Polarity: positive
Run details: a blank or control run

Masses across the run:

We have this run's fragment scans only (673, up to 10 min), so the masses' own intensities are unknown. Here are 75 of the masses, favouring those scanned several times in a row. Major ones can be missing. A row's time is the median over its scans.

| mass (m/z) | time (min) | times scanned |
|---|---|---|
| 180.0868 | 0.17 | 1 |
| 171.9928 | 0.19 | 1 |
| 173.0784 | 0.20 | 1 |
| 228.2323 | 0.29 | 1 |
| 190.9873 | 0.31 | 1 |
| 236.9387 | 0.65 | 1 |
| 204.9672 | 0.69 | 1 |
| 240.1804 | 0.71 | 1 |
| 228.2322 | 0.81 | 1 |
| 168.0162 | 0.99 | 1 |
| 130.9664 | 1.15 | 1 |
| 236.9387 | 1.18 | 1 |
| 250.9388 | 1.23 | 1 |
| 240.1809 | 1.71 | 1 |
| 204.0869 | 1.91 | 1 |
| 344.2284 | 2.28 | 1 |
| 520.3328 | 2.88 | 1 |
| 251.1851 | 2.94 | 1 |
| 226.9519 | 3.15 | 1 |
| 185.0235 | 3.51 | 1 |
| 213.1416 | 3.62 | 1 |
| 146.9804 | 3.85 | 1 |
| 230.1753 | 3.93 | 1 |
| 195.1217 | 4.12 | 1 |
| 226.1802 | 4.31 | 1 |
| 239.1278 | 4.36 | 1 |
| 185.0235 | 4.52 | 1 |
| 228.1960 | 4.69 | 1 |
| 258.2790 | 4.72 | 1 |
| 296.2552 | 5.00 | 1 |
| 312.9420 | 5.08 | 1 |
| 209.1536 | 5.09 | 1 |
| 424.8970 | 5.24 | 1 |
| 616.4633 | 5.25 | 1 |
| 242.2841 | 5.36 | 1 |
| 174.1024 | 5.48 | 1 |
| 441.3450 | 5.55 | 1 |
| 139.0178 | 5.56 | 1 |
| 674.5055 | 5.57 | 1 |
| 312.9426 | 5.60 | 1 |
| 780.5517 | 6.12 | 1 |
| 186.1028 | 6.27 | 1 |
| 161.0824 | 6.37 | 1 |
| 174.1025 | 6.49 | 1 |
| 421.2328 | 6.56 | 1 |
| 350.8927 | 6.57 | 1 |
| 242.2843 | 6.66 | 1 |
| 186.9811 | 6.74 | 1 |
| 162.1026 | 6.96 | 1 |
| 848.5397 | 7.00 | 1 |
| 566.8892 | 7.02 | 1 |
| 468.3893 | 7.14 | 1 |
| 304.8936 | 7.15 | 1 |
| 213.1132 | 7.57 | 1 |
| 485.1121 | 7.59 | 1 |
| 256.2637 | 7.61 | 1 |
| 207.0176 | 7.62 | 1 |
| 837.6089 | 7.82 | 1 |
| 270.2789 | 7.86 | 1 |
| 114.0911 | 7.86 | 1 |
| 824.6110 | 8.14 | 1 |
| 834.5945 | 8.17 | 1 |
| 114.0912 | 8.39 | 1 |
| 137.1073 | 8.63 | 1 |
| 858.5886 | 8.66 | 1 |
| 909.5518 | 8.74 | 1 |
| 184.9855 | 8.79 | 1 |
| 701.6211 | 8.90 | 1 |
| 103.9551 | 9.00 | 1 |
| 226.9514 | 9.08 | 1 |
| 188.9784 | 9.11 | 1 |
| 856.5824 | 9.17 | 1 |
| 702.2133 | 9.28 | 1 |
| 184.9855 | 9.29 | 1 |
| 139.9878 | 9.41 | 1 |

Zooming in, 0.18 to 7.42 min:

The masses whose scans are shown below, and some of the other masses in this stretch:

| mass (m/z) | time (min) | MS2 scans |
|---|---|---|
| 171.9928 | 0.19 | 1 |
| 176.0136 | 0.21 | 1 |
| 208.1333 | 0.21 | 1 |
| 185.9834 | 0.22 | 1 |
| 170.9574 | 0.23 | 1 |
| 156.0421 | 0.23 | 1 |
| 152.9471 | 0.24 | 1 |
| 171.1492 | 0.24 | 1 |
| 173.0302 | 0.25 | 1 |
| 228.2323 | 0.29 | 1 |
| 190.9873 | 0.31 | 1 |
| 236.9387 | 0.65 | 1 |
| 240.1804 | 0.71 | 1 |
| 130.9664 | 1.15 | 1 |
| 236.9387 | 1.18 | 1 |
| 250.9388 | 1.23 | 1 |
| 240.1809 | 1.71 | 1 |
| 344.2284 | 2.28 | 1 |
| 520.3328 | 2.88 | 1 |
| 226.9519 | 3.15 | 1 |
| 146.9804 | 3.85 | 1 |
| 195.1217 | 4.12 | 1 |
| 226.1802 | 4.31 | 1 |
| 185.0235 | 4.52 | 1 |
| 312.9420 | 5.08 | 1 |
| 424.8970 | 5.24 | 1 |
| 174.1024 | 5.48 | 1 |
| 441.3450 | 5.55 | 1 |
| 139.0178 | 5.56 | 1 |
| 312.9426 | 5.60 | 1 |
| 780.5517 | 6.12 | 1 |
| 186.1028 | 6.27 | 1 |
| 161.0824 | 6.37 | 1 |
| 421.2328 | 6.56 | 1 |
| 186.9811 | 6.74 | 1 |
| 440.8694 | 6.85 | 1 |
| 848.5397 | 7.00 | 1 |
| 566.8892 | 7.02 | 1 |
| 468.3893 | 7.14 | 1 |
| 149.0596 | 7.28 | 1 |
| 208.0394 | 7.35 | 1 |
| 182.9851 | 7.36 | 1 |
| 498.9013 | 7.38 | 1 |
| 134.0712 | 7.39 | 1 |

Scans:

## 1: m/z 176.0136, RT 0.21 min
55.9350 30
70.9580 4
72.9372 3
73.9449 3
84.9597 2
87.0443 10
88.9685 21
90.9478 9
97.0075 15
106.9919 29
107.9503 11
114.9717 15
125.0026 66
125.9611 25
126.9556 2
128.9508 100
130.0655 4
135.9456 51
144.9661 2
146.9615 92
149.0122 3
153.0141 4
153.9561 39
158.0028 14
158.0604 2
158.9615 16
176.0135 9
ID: Reads as inorganic or metal-containing ion. This scan alone may not settle the call.

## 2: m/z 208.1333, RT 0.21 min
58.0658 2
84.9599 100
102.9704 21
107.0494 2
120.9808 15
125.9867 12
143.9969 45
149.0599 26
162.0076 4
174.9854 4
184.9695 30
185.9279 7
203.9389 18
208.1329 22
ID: Tentative composition C12H18NO2+. Some main peaks are unassigned, so the spectrum may be mixed.

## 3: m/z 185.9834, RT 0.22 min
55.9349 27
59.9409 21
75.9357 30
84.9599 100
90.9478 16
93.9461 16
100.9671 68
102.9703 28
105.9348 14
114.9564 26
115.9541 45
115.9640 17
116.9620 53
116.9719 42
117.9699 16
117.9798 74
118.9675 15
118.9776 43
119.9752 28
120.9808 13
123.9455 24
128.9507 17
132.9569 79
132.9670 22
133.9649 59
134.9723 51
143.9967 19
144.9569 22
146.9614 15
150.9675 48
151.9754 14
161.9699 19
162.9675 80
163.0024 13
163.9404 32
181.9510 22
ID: Reads as inorganic or metal-containing ion.

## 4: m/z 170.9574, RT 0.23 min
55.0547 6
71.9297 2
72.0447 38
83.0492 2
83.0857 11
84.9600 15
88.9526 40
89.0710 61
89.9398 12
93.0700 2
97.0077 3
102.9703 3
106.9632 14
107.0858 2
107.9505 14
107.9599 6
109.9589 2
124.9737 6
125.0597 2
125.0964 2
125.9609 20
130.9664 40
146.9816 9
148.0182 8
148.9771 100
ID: Reads as inorganic or metal-containing ion. This scan alone may not settle the call.

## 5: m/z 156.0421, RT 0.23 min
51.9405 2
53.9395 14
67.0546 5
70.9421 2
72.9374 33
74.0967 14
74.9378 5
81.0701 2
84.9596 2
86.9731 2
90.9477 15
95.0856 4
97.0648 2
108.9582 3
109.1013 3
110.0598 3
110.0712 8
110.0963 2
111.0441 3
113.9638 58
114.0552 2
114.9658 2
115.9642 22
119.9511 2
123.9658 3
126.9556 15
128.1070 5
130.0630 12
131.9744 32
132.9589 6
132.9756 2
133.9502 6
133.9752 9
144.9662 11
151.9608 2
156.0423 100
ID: Reads as inorganic or metal-containing ion. This scan alone may not settle the call.

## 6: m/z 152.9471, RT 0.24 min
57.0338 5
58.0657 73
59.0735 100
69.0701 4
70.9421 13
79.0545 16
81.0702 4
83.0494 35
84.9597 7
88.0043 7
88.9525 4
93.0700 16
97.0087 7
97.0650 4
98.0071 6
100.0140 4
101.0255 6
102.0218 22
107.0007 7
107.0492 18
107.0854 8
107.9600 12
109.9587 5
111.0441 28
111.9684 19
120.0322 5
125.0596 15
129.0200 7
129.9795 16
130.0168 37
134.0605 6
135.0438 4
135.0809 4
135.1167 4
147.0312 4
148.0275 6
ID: No annotation.

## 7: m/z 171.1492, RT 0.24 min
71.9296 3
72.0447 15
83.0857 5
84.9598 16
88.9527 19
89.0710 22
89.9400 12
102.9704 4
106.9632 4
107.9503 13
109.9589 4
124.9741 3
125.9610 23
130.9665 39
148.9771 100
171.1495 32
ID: Tentative composition C9H19N2O+. Some main peaks are unassigned, so the spectrum may be mixed.

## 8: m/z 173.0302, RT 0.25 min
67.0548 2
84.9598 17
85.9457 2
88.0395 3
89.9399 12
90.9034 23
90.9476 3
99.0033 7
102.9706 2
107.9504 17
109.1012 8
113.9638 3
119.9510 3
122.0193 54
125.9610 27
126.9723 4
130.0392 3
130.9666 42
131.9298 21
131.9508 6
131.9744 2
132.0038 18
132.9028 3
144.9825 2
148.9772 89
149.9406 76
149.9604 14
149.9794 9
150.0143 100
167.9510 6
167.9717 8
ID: Reads as inorganic or metal-containing ion.

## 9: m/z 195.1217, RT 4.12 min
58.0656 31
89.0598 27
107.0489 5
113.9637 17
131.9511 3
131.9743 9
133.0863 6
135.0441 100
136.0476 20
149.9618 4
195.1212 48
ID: Ion formula C11H16NO2+; adduct and structure open. What was isolated is the M+1 isotope of that ion.

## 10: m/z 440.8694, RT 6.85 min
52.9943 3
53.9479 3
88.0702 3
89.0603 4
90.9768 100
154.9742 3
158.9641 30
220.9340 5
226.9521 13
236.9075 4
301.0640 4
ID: Reads as inorganic or metal-containing ion.

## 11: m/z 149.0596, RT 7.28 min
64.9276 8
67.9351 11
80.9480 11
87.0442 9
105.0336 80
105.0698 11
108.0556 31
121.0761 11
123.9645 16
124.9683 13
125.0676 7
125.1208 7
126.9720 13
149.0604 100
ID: Tentative composition C9H9O2+.

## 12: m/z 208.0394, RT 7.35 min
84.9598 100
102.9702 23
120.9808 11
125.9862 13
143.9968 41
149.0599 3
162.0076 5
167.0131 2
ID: Reads as calcium adduct ion (CaC7H10N3O2+).

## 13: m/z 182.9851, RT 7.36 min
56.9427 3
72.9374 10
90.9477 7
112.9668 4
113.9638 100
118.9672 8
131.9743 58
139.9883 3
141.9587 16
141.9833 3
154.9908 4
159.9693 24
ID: Reads as inorganic or metal-containing ion.

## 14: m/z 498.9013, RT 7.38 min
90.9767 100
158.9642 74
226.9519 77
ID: Reads as salt cluster ion.

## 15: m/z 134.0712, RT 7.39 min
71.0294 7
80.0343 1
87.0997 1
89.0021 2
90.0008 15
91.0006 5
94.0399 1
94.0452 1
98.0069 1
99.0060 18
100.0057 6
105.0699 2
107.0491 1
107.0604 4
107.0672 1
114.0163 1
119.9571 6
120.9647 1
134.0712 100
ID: Ion formula C7H8N3+; adduct and structure open. This scan alone may not settle the call.

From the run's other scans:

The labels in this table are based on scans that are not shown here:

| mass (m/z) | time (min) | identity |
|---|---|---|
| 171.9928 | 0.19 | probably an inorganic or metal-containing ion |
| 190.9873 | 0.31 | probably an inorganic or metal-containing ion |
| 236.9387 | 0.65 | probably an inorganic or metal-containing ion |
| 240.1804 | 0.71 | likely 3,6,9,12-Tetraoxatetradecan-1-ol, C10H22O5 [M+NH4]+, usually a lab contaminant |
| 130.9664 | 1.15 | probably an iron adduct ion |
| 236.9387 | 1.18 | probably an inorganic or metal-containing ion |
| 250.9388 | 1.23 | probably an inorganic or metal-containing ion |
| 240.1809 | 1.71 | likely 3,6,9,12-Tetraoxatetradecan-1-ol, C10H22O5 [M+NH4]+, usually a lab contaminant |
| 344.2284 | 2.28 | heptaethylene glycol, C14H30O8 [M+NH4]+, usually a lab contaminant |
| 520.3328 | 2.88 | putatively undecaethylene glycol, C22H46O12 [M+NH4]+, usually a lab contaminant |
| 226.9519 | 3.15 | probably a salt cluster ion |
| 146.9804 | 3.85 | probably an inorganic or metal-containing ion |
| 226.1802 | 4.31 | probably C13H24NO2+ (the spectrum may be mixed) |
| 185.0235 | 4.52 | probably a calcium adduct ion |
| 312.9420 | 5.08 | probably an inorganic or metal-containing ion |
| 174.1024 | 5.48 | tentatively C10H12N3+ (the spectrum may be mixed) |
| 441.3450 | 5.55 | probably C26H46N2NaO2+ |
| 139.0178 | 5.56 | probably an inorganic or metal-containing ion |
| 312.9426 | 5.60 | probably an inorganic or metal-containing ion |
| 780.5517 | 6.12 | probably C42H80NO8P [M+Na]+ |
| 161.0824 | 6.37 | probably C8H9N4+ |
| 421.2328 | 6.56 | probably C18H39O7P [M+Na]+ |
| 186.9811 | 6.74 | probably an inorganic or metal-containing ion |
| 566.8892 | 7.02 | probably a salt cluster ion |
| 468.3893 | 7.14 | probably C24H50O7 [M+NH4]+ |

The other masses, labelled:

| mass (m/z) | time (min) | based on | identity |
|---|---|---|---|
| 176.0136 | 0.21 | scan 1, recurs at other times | probably an inorganic or metal-containing ion (perhaps background, or a peak's tail) |
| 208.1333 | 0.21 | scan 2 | tentatively C12H18NO2+ (the spectrum may be mixed) |
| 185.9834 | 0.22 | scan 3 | probably an inorganic or metal-containing ion |
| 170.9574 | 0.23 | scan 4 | probably an inorganic or metal-containing ion |
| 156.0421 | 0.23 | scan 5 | probably an inorganic or metal-containing ion |
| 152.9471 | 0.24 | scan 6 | not assigned |
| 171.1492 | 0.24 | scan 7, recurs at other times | tentatively C9H19N2O+ (the spectrum may be mixed) (perhaps background, or a peak's tail) |
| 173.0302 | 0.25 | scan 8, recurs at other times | probably an inorganic or metal-containing ion (perhaps background, or a peak's tail) |
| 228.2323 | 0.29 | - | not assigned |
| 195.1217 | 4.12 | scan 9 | perhaps an isotope peak of C11H16NO2+ |
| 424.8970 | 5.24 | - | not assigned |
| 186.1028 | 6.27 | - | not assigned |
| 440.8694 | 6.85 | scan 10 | probably an inorganic or metal-containing ion |
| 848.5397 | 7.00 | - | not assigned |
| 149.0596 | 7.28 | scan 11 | tentatively C9H9O2+ |
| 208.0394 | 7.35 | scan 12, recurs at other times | probably a calcium adduct ion (perhaps background, or a peak's tail) |
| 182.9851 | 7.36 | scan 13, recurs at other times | probably an inorganic or metal-containing ion (perhaps background, or a peak's tail) |
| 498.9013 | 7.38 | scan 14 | probably a salt cluster ion |
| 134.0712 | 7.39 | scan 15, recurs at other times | probably C7H8N3+ (perhaps background, or a peak's tail) |